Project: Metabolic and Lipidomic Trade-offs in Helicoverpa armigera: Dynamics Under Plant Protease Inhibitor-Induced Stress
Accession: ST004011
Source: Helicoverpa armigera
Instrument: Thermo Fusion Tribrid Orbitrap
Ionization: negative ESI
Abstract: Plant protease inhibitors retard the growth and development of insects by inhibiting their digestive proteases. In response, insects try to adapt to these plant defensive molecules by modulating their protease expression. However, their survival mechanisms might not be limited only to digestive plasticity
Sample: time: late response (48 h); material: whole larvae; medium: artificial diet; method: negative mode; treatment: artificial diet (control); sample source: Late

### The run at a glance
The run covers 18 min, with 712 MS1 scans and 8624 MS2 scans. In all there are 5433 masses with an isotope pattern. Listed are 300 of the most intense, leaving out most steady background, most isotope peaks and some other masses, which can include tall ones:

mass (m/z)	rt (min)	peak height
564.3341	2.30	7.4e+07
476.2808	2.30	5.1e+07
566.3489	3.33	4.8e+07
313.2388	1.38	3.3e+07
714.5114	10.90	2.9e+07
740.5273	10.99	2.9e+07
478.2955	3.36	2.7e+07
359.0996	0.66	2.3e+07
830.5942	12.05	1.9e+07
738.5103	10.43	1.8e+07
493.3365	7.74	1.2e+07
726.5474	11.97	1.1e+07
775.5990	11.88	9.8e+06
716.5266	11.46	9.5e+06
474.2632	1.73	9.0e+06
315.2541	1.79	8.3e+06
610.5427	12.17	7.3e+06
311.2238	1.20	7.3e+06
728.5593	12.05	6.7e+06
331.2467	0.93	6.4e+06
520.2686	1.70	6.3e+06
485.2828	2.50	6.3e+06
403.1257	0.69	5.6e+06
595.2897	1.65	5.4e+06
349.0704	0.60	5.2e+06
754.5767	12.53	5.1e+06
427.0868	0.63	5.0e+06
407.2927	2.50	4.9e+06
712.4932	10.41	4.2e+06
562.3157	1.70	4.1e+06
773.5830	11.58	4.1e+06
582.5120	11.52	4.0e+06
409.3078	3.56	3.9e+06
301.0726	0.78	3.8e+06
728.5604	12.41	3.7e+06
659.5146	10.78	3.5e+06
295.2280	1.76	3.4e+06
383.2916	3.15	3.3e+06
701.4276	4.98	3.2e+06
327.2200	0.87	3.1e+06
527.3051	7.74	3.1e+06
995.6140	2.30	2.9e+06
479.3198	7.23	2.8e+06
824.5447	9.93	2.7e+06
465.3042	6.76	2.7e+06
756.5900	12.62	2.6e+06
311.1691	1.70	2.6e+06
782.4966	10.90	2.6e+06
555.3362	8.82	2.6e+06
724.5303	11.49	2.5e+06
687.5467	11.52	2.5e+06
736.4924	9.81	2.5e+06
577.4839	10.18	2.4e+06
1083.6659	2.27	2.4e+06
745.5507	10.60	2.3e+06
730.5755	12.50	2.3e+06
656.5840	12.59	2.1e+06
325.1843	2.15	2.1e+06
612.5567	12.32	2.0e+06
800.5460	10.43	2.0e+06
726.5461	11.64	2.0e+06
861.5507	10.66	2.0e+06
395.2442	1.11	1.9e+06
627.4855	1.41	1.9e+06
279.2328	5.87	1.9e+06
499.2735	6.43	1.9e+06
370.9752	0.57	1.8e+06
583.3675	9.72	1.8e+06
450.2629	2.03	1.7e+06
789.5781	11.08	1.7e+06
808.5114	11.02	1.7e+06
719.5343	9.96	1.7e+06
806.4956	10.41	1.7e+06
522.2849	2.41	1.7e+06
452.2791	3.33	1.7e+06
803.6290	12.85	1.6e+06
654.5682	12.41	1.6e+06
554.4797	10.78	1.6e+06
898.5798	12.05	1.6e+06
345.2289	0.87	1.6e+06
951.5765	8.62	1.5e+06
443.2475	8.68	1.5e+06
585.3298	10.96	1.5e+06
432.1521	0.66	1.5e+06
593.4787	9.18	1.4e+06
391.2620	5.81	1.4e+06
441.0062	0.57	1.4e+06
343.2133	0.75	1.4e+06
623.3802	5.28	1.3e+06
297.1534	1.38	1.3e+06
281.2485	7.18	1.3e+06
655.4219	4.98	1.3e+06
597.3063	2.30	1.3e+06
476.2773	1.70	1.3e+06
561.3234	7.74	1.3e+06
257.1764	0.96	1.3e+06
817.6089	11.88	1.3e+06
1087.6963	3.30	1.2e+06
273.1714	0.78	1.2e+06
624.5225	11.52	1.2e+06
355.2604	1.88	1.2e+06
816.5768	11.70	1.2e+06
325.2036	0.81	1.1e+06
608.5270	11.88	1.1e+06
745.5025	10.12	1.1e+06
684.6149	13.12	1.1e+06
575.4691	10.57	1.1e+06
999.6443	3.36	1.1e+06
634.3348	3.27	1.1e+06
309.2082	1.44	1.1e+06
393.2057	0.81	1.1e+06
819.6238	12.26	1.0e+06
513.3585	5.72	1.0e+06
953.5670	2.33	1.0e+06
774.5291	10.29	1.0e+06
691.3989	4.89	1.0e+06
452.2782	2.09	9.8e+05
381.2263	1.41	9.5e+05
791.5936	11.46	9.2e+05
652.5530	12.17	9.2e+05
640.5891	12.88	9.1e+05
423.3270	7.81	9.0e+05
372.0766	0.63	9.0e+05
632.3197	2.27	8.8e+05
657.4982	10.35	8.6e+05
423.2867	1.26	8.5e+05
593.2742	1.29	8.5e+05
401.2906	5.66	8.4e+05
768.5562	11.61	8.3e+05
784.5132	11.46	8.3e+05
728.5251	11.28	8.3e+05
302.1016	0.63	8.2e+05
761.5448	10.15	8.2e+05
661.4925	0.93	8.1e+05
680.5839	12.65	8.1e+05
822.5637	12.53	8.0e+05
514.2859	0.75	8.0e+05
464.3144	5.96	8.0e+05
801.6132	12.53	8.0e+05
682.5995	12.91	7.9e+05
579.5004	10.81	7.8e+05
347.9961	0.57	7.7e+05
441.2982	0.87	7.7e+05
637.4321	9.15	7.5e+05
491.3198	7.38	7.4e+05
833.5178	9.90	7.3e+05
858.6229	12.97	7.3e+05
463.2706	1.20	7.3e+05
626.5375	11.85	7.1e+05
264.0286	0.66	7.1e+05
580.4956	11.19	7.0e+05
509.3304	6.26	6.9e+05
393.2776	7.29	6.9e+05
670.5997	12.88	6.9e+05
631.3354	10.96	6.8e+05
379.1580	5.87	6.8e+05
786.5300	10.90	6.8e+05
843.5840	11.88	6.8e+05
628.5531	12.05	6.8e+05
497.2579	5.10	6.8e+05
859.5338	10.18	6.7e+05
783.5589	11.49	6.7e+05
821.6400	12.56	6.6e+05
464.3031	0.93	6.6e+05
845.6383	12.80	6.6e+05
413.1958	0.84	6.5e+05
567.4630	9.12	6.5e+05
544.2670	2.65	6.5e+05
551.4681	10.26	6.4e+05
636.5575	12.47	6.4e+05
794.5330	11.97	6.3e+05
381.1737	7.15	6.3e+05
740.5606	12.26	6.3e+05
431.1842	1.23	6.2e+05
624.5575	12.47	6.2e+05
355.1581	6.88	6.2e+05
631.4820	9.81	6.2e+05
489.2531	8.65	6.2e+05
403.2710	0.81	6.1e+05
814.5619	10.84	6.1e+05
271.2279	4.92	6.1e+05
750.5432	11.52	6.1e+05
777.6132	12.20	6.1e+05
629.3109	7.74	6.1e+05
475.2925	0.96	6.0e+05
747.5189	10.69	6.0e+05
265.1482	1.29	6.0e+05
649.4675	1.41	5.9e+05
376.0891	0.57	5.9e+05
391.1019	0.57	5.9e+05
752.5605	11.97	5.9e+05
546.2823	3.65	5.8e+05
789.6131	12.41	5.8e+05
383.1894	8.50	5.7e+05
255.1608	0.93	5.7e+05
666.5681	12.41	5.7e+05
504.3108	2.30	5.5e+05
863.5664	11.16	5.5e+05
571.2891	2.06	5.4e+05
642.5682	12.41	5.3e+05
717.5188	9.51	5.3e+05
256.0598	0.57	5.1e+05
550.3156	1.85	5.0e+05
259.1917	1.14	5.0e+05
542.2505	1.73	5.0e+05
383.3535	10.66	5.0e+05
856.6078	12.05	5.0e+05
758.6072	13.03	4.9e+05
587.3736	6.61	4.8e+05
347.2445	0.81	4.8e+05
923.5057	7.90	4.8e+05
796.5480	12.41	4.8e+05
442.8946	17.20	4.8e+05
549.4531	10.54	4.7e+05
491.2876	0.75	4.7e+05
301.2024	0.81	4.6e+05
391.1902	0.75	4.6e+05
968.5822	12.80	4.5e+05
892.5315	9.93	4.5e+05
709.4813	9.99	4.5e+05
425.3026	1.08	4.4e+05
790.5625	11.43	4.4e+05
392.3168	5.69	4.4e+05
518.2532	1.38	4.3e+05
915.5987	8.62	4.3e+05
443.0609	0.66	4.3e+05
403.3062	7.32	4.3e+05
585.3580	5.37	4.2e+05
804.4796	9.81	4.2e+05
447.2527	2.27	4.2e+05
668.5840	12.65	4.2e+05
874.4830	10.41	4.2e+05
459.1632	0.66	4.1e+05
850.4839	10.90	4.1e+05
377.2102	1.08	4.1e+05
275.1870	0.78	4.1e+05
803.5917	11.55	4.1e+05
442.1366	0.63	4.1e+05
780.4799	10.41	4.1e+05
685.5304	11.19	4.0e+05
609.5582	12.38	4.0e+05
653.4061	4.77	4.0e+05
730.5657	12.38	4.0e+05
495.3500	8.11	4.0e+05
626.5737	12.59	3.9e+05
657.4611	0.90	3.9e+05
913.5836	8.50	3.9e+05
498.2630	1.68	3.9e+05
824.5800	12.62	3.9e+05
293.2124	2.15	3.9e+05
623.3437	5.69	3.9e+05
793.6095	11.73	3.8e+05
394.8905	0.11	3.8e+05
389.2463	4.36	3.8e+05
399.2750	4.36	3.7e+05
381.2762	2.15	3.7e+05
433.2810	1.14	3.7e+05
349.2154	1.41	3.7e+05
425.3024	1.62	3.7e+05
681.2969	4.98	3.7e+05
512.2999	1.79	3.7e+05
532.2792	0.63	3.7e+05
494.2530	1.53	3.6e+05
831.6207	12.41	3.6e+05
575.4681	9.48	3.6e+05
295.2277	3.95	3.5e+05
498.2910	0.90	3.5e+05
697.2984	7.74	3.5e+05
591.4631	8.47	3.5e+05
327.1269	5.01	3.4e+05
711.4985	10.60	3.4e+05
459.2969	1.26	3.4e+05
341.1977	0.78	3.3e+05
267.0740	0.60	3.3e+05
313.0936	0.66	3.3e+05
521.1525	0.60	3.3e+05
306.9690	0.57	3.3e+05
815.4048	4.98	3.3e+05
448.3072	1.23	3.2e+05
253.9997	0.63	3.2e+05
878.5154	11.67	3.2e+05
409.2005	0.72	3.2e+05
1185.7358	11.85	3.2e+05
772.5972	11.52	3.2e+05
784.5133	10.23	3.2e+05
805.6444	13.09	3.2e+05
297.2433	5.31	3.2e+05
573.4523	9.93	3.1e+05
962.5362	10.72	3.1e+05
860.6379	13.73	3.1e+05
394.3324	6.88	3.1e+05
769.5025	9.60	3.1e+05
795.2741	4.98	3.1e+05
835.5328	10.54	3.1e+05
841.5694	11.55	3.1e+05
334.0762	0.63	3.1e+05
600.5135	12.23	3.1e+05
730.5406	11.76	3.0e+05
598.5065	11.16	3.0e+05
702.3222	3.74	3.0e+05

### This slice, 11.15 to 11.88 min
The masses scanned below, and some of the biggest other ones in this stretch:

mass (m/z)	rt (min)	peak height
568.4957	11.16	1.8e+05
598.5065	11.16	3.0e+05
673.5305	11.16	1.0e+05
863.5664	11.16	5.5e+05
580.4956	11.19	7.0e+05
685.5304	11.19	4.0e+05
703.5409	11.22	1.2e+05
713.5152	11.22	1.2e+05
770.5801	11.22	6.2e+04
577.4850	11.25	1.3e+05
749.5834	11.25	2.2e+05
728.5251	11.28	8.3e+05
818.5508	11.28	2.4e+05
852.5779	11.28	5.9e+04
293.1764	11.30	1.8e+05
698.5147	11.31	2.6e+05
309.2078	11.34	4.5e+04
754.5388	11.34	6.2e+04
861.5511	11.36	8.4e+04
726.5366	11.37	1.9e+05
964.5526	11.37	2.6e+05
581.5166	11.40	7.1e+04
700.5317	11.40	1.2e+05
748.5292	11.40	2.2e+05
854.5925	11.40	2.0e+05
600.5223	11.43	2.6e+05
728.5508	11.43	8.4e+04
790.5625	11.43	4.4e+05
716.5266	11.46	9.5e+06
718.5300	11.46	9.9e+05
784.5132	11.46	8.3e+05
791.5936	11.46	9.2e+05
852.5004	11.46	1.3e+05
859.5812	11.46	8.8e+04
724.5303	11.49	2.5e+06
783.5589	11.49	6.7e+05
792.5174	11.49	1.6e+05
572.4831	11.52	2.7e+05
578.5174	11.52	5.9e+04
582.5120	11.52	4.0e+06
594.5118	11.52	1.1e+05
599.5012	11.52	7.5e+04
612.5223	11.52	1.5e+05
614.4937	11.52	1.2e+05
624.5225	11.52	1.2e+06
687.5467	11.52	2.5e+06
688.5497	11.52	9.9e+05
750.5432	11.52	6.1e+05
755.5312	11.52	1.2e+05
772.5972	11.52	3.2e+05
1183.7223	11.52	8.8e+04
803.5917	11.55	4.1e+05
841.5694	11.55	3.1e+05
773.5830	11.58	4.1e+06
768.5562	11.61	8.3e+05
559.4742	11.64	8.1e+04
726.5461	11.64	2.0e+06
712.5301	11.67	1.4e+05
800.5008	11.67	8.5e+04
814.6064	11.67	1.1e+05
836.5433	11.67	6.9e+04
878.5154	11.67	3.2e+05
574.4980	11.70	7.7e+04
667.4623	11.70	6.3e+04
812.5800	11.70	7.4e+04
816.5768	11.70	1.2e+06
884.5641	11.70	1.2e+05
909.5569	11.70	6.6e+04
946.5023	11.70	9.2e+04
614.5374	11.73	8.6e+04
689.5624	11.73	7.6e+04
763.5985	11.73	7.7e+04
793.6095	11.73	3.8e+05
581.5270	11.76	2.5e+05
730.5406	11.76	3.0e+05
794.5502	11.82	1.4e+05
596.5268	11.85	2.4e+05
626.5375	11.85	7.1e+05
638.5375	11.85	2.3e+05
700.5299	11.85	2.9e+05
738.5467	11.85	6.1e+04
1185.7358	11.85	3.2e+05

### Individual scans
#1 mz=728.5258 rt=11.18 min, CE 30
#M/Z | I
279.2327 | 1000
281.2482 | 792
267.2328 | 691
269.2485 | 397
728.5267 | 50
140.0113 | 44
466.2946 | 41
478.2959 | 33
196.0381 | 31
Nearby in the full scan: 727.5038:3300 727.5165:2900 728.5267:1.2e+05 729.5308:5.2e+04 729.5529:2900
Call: [M-H]- of PE 35:2, C40H76NO8P (rule-based lipid annotation).
Peaks:
  140.0113 C2H7NO4P-
  267.2328 C17H31O2-
  269.2485 C17H33O2-
  279.2327 C18H31O2-
  281.2482 C18H33O2-
  466.2946 C22H45NO7P-
  728.5267 precursor

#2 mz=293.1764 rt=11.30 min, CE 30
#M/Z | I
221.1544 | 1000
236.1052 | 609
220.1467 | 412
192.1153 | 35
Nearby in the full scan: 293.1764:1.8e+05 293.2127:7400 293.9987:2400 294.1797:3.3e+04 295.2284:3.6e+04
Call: Ion C17H25O4-, likely [M-H]- of C17H26O4; structure open. (p = 0.98).
Possible structures for C17H26O4 [M-H]- (probability):
  CC(C)(C)C1=CC(O)(CCC(=O)O)C=C(C(C)(C)C)C1=O, p=0.36
  CCOC(=O)C1=CC(O)(C(C)(C)C)C(=O)C(C(C)(C)C)=C1, p=0.04
  (3,5-ditert-butyl-4-hydroxyphenyl) 3-hydroxypropanoate, CC(C)(C)c1cc(OC(=O)CCO)cc(C(C)(C)C)c1O, p=0.04
  something else, p=0.56
Peaks:
  220.1467 C14H20O2-•
  221.1544 C14H21O2- (loss of C3H4O2)
  236.1052 C13H16O4-•

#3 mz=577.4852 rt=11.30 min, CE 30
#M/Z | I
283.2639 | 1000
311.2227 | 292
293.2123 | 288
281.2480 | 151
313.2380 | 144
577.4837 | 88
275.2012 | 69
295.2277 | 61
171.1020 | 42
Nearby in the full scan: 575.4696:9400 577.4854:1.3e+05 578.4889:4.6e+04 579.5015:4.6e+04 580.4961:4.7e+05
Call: Precursor ion composition C36H65O5-; no structure assigned.
Peaks:
  171.1020 C9H15O3-
  275.2012 C18H27O2-
  281.2480 C18H33O2-
  283.2639 C18H35O2-
  293.2123 C18H29O3-
  295.2277 C18H31O3-
  311.2227 C18H31O4-
  313.2380 C18H33O4-
  577.4837 precursor

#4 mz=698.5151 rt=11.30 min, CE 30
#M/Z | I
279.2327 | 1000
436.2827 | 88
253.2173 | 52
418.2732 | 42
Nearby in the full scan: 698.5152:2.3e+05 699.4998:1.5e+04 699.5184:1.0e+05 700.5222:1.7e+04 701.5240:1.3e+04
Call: Ion C39H73NO7P-, likely [M-H]- of C39H74NO7P; structure open. (p = 0.99).
Peaks:
  253.2173 C16H29O2-
  279.2327 C18H31O2-
  418.2732 C21H41NO5P-
  436.2827 C21H43NO6P-

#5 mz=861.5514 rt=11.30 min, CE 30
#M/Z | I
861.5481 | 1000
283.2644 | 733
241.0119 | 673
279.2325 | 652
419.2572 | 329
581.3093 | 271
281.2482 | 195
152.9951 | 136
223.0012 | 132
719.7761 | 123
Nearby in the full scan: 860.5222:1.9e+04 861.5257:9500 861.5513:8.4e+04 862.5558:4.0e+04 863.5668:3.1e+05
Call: Level 3: PI 18:0_18:2 | C45H83O13P | [M-H]-.
Peaks:
  152.9951 C3H6O5P-
  223.0012 C6H8O7P-
  241.0119 C6H10O8P-
  279.2325 C18H31O2-
  281.2482 C18H33O2-
  283.2644 C18H35O2-
  581.3093 C27H50O11P-
  861.5481 precursor

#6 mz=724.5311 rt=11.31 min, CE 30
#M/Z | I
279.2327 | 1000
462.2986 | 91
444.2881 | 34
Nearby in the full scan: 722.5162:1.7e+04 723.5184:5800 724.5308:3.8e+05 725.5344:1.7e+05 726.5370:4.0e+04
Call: Ion C41H75NO7P-, likely [M-H]- of C41H76NO7P; structure open. (p = 1.00).
Peaks:
  279.2327 C18H31O2-
  462.2986 C23H45NO6P-

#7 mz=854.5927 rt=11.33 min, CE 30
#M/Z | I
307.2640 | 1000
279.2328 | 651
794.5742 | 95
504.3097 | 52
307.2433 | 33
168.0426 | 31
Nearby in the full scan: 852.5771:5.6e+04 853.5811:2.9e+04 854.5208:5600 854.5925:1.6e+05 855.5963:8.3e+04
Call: Level 3: PC 18:2_20:2 | C46H84NO8P | [M+HCOO]-.
Peaks:
  279.2328 C18H31O2-
  307.2640 C20H35O2-
  504.3097 C25H47NO7P-

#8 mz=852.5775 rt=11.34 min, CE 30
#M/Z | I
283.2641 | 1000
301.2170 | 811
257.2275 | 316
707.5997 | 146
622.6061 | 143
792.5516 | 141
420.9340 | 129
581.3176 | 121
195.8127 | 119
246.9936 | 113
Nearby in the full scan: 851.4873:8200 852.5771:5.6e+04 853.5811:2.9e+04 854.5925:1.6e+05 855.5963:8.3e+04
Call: Level 3: PC 18:0_20:5 | C46H82NO8P | [M+HCOO]-. Double-bond positions are not determined.
Peaks:
  257.2275 C19H29-
  283.2641 C18H35O2-
  301.2170 C20H29O2-
  792.5516 C45H79NO8P- (loss of C2H4O2)

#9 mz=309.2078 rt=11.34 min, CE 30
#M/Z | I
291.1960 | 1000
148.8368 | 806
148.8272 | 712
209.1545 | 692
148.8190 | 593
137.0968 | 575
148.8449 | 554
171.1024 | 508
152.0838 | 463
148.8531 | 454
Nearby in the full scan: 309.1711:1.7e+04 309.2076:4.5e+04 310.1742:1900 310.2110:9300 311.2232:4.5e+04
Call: The ion is C18H29O4-. (p = 1.00). Class: Fatty Acyls.
Peaks:
  137.0968 C9H13O-
  152.0838 C9H12O2-•
  171.1024 C9H15O3-
  209.1545 C13H21O2-
  291.1960 C18H27O3- (loss of H2O)

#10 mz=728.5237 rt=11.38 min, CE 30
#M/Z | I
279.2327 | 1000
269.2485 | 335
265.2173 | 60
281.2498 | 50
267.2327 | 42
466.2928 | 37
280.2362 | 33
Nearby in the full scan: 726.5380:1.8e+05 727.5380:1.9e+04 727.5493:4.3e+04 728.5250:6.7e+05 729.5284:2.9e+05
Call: phosphatidylethanolamine; PE 17:0_18:2; C40H76NO8P; [M-H]-.
Peaks:
  265.2173 C17H29O2-
  267.2327 C17H31O2-
  269.2485 C17H33O2-
  279.2327 C18H31O2-
  281.2498 C18H33O2-

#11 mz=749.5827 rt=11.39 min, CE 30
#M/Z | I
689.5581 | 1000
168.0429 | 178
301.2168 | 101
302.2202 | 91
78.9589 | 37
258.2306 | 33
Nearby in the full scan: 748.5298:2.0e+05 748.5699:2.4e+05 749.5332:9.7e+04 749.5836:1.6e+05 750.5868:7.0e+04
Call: Lipid: SM 34:0;O2 (C39H81N2O6P, [M+HCOO]-). Sum composition; the individual chains are not resolved.
Peaks:
  168.0429 C4H11NO4P-
  301.2168 C20H29O2-
  689.5581 C38H78N2O6P- (loss of C2H4O2)

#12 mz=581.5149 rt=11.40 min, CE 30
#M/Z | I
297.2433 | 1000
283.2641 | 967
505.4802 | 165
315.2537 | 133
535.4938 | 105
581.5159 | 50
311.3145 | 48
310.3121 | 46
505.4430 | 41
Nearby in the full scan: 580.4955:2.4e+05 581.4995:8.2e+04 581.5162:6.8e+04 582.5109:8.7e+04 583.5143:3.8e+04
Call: The ion is C36H69O5-. (p = 0.99). Class: Fatty Acyls.
Peaks:
  283.2641 C18H35O2-
  297.2433 C18H33O3-
  315.2537 C18H35O4-
  581.5159 precursor

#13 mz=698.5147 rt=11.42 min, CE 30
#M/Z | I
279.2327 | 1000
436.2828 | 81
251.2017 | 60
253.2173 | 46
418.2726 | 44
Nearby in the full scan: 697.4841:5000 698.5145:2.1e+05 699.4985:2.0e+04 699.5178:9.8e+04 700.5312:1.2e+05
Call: Ion C39H73NO7P-, likely [M-H]- of C39H74NO7P; structure open. (p = 0.99). Class: Glycerophospholipids.
Peaks:
  251.2017 C16H27O2-
  253.2173 C16H29O2-
  279.2327 C18H31O2-
  418.2726 C21H41NO5P-
  436.2828 C21H43NO6P-

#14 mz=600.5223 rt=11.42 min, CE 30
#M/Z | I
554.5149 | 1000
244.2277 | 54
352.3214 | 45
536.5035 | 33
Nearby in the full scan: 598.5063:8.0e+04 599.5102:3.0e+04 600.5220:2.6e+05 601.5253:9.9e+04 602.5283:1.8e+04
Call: The ion is C35H70NO6-. (p = 0.99). Class: Sphingolipids.
Peaks:
  244.2277 C14H30NO2-
  352.3214 C22H42NO2-
  554.5149 C34H68NO4- (loss of CH2O2)

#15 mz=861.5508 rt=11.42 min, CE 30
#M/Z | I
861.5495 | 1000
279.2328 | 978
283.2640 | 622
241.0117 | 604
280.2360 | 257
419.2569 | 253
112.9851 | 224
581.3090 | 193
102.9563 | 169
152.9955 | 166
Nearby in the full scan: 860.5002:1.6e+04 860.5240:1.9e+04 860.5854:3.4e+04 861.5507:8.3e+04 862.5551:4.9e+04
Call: Fragments are those of a phosphatidylinositol. Mass fits PI 18:0_18:2, C45H83O13P, as [M-H]-.
Peaks:
  152.9955 C3H6O5P-
  241.0117 C6H10O8P-
  279.2328 C18H31O2-
  283.2640 C18H35O2-
  581.3090 C27H50O11P-
  861.5495 precursor

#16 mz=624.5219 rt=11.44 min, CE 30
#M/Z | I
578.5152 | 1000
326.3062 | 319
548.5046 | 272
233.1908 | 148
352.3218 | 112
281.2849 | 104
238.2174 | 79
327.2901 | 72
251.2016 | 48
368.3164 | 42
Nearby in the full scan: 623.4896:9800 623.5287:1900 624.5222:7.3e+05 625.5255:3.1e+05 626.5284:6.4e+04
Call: The ion is C37H70NO6-. (p = 0.97).
Peaks:
  233.1908 C16H25O-
  238.2174 C15H28NO-
  251.2016 C16H27O2-
  281.2849 C19H37O-
  326.3062 C20H40NO2-
  327.2901 C20H39O3-
  352.3218 C22H42NO2-
  368.3164 C22H42NO3-
  548.5046 C35H66NO3- (loss of C2H4O3)
  578.5152 C36H68NO4- (loss of CH2O2)

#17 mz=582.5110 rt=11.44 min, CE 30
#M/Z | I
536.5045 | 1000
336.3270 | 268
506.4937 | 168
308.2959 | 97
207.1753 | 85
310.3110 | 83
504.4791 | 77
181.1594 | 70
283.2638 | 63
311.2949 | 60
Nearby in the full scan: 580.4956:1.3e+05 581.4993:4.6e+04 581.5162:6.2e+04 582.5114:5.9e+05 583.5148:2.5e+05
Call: The ion is C35H68NO5-. (p = 0.99).
Peaks:
  181.1594 C12H21O-
  207.1753 C14H23O-
  283.2638 C18H35O2-
  308.2959 C20H38NO-
  310.3110 C20H40NO-
  311.2949 C20H39O2-
  336.3270 C22H42NO-
  504.4791 C33H62NO2- (loss of C2H6O3)
  506.4937 C33H64NO2- (loss of C2H4O3)
  536.5045 C34H66NO3- (loss of CH2O2)

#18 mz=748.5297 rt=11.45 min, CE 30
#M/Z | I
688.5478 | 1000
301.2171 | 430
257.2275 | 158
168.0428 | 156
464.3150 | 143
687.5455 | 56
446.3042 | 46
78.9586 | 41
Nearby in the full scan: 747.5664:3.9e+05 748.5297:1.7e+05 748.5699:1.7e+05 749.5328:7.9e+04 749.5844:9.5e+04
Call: Best ion formula, uncertain: C43H75NO7P-. The spectrum may be mixed.

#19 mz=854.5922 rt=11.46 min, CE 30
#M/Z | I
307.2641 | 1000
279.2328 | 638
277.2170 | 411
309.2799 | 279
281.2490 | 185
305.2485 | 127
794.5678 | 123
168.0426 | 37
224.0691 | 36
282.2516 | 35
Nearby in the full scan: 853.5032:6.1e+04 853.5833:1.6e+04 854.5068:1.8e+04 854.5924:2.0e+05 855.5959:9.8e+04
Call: phosphatidylcholine; PC 38:4; C46H84NO8P; [M+HCOO]-.
Peaks:
  277.2170 C18H29O2-
  279.2328 C18H31O2-
  281.2490 C18H33O2-
  305.2485 C20H33O2-
  307.2641 C20H35O2-
  309.2799 C20H37O2-
  794.5678 C45H81NO8P- (loss of C2H4O2)

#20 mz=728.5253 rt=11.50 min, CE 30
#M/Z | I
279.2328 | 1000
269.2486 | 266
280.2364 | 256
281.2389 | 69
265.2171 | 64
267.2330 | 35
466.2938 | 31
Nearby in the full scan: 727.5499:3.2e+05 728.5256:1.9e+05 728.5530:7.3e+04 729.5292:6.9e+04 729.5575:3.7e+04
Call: Level 3: PE 17:0_18:2 | C40H76NO8P | [M-H]-.
Peaks:
  265.2171 C17H29O2-
  269.2486 C17H33O2-
  279.2328 C18H31O2-

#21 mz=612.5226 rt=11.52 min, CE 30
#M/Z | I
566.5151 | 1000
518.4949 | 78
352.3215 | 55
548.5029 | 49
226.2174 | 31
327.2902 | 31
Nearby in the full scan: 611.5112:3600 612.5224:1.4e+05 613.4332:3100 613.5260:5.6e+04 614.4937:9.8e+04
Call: The ion is C36H70NO6-. (p = 0.99).
Peaks:
  352.3215 C22H42NO2-
  518.4949 C34H64NO2- (loss of C2H6O4)
  548.5029 C35H66NO3- (loss of CH2O2 + H2O)
  566.5151 C35H68NO4- (loss of CH2O2)

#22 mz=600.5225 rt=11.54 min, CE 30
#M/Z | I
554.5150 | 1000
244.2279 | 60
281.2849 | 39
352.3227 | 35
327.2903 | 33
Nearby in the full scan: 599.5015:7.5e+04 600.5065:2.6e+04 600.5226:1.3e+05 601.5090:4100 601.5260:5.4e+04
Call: The ion is C35H70NO6-. (p = 0.99).
Peaks:
  244.2279 C14H30NO2-
  554.5150 C34H68NO4- (loss of CH2O2)

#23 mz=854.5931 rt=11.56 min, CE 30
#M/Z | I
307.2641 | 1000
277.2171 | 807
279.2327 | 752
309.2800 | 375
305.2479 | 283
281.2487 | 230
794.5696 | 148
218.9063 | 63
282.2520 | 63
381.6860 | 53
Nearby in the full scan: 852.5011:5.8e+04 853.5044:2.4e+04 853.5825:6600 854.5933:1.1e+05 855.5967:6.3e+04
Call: [M+HCOO]- of PC 38:4, C46H84NO8P (rule-based lipid annotation).
Peaks:
  277.2171 C18H29O2-
  279.2327 C18H31O2-
  281.2487 C18H33O2-
  305.2479 C20H33O2-
  307.2641 C20H35O2-
  309.2800 C20H37O2-
  794.5696 C45H81NO8P- (loss of C2H4O2)

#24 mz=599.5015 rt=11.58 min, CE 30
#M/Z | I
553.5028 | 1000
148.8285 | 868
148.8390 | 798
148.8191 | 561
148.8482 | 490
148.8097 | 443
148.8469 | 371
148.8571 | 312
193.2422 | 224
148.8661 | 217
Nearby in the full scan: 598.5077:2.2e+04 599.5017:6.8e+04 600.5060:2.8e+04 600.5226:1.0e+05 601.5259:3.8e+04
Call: Appears at about the same time as scan 17, and together they fit one molecule, C34H67NO3, as [M+HCOO]- there and [M+NO3]- here. Going by this scan only: Reads as inorganic or metal-containing ion. (p = 0.65)

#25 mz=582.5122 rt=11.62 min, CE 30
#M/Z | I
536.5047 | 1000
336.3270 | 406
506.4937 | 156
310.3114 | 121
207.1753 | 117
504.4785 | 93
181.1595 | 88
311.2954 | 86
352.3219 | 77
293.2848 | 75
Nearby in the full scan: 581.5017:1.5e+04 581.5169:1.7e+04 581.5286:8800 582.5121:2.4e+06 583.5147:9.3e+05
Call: The ion is C35H68NO5-. (p = 0.99). Class: Sphingolipids.
Peaks:
  181.1595 C12H21O-
  207.1753 C14H23O-
  293.2848 C20H37O-
  310.3114 C20H40NO-
  311.2954 C20H39O2-
  336.3270 C22H42NO-
  352.3219 C22H42NO2-
  504.4785 C33H62NO2- (loss of C2H6O3)
  506.4937 C33H64NO2- (loss of C2H4O3)
  536.5047 C34H66NO3- (loss of CH2O2)

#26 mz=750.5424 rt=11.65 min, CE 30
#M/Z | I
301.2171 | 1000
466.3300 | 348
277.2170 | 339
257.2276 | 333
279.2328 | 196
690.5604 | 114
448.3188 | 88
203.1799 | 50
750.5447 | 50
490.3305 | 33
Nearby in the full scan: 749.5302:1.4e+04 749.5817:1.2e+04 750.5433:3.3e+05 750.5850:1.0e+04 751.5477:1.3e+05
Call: Likely the lipid PE O-38:5 (C43H78NO7P, [M-H]-). (p = 0.90).
Peaks:
  203.1799 C15H23-
  257.2276 C19H29-
  277.2170 C18H29O2-
  279.2328 C18H31O2-
  301.2171 C20H29O2-
  448.3188 C23H47NO5P-
  466.3300 C23H49NO6P-
  750.5447 precursor

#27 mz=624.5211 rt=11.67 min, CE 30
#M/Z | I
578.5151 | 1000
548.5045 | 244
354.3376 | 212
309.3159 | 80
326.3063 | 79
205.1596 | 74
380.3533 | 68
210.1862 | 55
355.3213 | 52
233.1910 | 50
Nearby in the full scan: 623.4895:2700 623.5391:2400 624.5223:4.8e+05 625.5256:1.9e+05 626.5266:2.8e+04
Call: The ion is C37H70NO6-. (p = 0.94).
Peaks:
  205.1596 C14H21O-
  210.1862 C13H24NO-
  233.1910 C16H25O-
  309.3159 C21H41O-
  326.3063 C20H40NO2-
  354.3376 C22H44NO2-
  355.3213 C22H43O3-
  380.3533 C24H46NO2-
  548.5045 C35H66NO3- (loss of C2H4O3)
  578.5151 C36H68NO4- (loss of CH2O2)

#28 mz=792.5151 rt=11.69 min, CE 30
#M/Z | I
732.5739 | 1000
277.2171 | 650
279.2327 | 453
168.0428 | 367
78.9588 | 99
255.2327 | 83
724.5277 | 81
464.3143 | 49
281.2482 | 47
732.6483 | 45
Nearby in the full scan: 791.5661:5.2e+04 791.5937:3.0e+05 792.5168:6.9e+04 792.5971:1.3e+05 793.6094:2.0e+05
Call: This mass peaks at the same time as that of scan 6, and the two masses fit one molecule, C41H76NO7P, as [M-H]- there and [M-H+HCOONa]- here. That would make the ion C42H76NNaO9P-.
Peaks:
  78.9588 O3P-
  255.2327 C16H31O2-
  277.2171 C18H29O2-
  279.2327 C18H31O2-
  281.2482 C18H33O2-

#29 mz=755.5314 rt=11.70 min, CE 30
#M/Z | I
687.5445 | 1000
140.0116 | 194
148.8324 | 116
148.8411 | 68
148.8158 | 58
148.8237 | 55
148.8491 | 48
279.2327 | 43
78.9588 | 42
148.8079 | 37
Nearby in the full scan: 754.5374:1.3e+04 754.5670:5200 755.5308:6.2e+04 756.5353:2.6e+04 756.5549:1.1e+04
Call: Likely the lipid PE-Cer 36:1;O2 (C38H77N2O6P, [M-H+HCOONa]-). Another ion of the same compound would help confirm this. (p = 0.78).
Peaks:
  78.9588 O3P-
  279.2327 C18H31O2-

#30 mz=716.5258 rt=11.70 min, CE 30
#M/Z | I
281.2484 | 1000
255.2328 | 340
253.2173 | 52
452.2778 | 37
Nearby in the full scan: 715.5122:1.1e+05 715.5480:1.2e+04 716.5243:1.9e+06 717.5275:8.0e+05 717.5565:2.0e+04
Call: Lipid: PE 16:0_18:1 (C39H76NO8P, [M-H]-).
Peaks:
  253.2173 C16H29O2-
  255.2328 C16H31O2-
  281.2484 C18H33O2-

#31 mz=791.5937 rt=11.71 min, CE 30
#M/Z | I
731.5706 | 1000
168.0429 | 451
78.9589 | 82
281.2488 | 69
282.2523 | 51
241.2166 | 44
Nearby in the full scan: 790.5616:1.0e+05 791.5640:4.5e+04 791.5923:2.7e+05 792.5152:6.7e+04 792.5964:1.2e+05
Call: A weak lead: SM 36:1;O3, C41H83N2O7P, [M+HCOO]-. (p = 0.66).
Peaks:
  78.9589 O3P-
  168.0429 C4H11NO4P-
  241.2166 C15H29O2-
  281.2488 C18H33O2-
  731.5706 C40H80N2O7P- (loss of C2H4O2)

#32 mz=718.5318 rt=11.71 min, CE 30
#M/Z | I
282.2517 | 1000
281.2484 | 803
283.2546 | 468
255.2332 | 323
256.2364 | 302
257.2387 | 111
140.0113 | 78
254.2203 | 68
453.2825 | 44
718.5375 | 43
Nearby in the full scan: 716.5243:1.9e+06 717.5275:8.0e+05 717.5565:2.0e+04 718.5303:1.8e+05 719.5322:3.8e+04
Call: The ion is C39H75NO8P-. The selected precursor is its M+2 isotope peak. (p = 0.90)

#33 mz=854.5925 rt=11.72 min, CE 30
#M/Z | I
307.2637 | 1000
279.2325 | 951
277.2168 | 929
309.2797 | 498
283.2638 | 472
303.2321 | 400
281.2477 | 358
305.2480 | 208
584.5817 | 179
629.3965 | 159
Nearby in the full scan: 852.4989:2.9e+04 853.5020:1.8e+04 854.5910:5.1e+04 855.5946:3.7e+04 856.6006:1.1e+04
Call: [M+HCOO]- of PC 38:4, C46H84NO8P. (p = 0.94).
Peaks:
  277.2168 C18H29O2-
  279.2325 C18H31O2-
  281.2477 C18H33O2-
  283.2638 C18H35O2-
  303.2321 C20H31O2-
  305.2480 C20H33O2-
  307.2637 C20H35O2-
  309.2797 C20H37O2-

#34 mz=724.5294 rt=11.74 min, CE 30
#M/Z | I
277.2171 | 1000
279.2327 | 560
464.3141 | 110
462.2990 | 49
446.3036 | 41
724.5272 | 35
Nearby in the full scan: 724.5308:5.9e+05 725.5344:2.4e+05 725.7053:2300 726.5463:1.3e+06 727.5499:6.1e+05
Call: [M-H]- of PE O-36:4, C41H76NO7P. (p = 0.93).
Peaks:
  277.2171 C18H29O2-
  279.2327 C18H31O2-
  446.3036 C23H45NO5P-
  462.2990 C23H45NO6P-
  464.3141 C23H47NO6P-
  724.5272 precursor

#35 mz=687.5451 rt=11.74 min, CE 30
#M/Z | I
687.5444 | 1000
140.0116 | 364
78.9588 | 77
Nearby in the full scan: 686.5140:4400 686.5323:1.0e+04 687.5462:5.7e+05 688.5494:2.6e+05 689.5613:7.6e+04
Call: Ion C38H76N2O6P-, likely [M-H]- of C38H77N2O6P; structure open. (p = 0.84).
Peaks:
  78.9588 O3P-
  140.0116 C2H7NO4P-
  687.5444 precursor

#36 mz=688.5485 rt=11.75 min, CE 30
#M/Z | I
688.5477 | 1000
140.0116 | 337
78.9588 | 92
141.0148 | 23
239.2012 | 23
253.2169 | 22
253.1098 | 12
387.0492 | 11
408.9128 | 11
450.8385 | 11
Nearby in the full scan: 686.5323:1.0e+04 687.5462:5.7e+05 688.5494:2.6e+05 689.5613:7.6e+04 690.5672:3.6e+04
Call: Likely the lipid PE-Cer 36:1;O2 (C38H77N2O6P, [M-H]-). The selected precursor is its M+1 isotope peak. (p = 0.87)

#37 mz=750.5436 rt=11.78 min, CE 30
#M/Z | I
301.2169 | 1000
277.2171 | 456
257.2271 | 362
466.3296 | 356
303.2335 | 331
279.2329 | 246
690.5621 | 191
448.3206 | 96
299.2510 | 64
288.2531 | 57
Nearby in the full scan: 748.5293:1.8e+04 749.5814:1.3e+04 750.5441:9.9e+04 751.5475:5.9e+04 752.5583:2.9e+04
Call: Elutes with scan 35, and the two masses fit one molecule, C38H77N2O6P, as [M-H]- there and [M+NO3]- here. Without that clue: Likely the lipid PE O-38:5 (C43H78NO7P, [M-H]-). (p = 0.89).
Peaks:
  257.2271 C19H29-
  277.2171 C18H29O2-
  279.2329 C18H31O2-
  288.2531 C16H34NO3-
  301.2169 C20H29O2-
  303.2335 C20H31O2-
  448.3206 C23H47NO5P-
  466.3296 C23H49NO6P-

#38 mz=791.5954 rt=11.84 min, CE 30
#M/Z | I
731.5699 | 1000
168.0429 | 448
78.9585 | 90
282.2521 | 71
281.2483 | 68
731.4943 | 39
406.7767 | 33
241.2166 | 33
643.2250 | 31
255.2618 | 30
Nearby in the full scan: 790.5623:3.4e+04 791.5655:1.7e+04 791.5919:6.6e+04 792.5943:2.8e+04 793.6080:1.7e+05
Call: A weak lead: SM 36:1;O3, C41H83N2O7P, [M+HCOO]-. (p = 0.65).
Peaks:
  78.9585 O3P-
  168.0429 C4H11NO4P-
  281.2483 C18H33O2-
  731.5699 C40H80N2O7P- (loss of C2H4O2)

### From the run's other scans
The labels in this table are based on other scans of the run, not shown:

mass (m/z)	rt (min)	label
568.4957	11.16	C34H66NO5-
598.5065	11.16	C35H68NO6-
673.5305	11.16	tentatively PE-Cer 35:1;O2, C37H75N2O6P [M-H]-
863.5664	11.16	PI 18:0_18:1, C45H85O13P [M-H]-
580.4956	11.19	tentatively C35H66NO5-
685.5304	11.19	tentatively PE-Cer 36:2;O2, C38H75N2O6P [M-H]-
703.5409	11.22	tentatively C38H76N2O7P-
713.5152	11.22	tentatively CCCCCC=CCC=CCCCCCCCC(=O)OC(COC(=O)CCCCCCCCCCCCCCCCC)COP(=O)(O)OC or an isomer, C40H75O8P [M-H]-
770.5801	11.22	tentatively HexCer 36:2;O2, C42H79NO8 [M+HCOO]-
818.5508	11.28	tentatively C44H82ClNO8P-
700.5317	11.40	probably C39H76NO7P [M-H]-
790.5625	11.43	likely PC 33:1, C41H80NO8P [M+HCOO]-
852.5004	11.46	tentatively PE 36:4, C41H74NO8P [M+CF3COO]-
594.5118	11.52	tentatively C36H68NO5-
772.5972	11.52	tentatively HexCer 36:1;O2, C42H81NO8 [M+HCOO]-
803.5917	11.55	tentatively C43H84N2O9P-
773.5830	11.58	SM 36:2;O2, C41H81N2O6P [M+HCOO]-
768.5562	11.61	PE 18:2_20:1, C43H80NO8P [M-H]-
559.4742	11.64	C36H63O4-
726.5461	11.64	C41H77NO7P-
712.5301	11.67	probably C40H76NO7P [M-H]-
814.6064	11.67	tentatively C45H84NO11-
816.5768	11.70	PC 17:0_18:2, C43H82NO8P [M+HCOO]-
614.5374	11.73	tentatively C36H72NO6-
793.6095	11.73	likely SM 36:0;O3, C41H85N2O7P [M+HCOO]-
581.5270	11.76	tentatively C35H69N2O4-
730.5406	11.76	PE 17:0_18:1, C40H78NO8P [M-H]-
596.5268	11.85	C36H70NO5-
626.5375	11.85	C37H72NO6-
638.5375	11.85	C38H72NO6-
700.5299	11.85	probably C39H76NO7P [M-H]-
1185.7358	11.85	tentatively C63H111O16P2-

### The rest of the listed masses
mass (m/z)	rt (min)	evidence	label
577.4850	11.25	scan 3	C36H65O5-
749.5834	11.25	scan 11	SM 34:0;O2, C39H81N2O6P [M+HCOO]-
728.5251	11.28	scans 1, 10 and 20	PE 35:2, C40H76NO8P [M-H]-
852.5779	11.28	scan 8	PC 18:0_20:5, C46H82NO8P [M+HCOO]-
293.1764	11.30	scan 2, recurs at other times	probably C17H26O4 [M-H]- (perhaps background, or a peak's tail)
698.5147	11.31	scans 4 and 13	probably C39H74NO7P [M-H]-
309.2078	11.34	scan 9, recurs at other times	C18H29O4- (perhaps background, or a peak's tail)
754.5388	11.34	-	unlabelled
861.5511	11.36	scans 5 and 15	PI 18:0_18:2, C45H83O13P [M-H]-
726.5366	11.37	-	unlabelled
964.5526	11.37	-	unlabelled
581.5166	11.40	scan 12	C36H69O5-
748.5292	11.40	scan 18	tentatively C43H75NO7P- (the spectrum may be mixed)
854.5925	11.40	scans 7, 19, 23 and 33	PC 18:2_20:2, C46H84NO8P [M+HCOO]-
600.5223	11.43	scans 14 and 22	C35H70NO6-
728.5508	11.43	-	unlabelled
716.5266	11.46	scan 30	PE 16:0_18:1, C39H76NO8P [M-H]-
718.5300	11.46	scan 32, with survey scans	probably an isotope peak of 716.5266
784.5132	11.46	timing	probably [M-H+HCOONa]- of the molecule that gives 716.5266 (PE 16:0_18:1)
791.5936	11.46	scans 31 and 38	tentatively SM 36:1;O3, C41H83N2O7P [M+HCOO]-
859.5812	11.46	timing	probably [M+HCOO+HCOONa]- of the molecule that gives 791.5936 (tentatively SM 36:1;O3)
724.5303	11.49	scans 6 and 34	PE O-36:4, C41H76NO7P [M-H]-
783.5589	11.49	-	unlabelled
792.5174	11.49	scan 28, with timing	probably [M-H+HCOONa]- of the molecule that gives 724.5303 (PE O-36:4)
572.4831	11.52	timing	probably [M+Cl]- of the molecule that gives 582.5120 (C34H67NO3)
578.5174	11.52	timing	probably [M-H]- of the molecule that gives 624.5225 (C36H69NO4)
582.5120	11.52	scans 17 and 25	C35H68NO5-, which with 572.4831 and 599.5012 fits [M+HCOO]- of C34H67NO3
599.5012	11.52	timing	probably [M+NO3]- of the molecule that gives 582.5120 (C34H67NO3)
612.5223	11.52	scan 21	C36H70NO6-
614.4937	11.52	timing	probably [M+Cl]- of the molecule that gives 624.5225 (C36H69NO4)
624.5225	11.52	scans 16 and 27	C37H70NO6-, which with 578.5174 and 614.4937 fits [M+HCOO]- of C36H69NO4
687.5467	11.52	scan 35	probably C38H77N2O6P [M-H]-
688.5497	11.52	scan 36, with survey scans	probably an isotope peak of 687.5467
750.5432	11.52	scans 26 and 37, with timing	likely PE O-38:5, C43H78NO7P [M-H]-, though it may just be [M+NO3]- of the molecule that gives 687.5467 (C38H77N2O6P)
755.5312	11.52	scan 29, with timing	probably [M-H+HCOONa]- of the molecule that gives 687.5467 (C38H77N2O6P)
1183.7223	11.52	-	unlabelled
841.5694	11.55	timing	probably [M+HCOO+HCOONa]- of the molecule that gives 773.5830 (SM 36:2;O2)
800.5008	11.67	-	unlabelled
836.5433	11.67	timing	probably [M-H+HCOONa]- of the molecule that gives 768.5562 (PE 18:2_20:1)
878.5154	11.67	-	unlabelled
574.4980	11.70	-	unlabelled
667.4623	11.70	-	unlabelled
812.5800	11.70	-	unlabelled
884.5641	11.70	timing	probably [M+HCOO+HCOONa]- of the molecule that gives 816.5768 (PC 17:0_18:2)
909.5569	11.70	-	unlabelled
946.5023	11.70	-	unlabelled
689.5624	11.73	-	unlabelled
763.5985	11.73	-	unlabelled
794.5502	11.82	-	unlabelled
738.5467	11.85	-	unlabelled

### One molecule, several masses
- At 11.46 min, 2 masses probably come from one molecule, PE 16:0_18:1 (C39H76NO8P): 716.5266 [M-H]- and 784.5132 [M-H+HCOONa]-.
- At 11.46 min, 2 masses probably come from one molecule, tentatively SM 36:1;O3 (C41H83N2O7P): 791.5936 [M+HCOO]- and 859.5812 [M+HCOO+HCOONa]-.
- At 11.49 min, 2 masses probably come from one molecule, PE O-36:4 (C41H76NO7P): 724.5303 [M-H]- and 792.5174 [M-H+HCOONa]-.
- At 11.52 min, 2 masses probably come from one molecule, C38H77N2O6P: 687.5467 [M-H]- and 755.5312 [M-H+HCOONa]-.
- At 11.52 min, 3 masses probably come from one molecule, C34H67NO3: 582.5120 [M+HCOO]-, 572.4831 [M+Cl]- and 599.5012 [M+NO3]-.
- At 11.52 min, 3 masses probably come from one molecule, C36H69NO4: 624.5225 [M+HCOO]-, 578.5174 [M-H]- and 614.4937 [M+Cl]-.
- At 11.58 min, 2 masses probably come from one molecule, SM 36:2;O2 (C41H81N2O6P): 773.5830 [M+HCOO]- and 841.5694 [M+HCOO+HCOONa]-.
- At 11.61 min, 2 masses probably come from one molecule, PE 18:2_20:1 (C43H80NO8P): 768.5562 [M-H]- and 836.5433 [M-H+HCOONa]-.
- At 11.70 min, 2 masses probably come from one molecule, PC 17:0_18:2 (C43H82NO8P): 816.5768 [M+HCOO]- and 884.5641 [M+HCOO+HCOONa]-.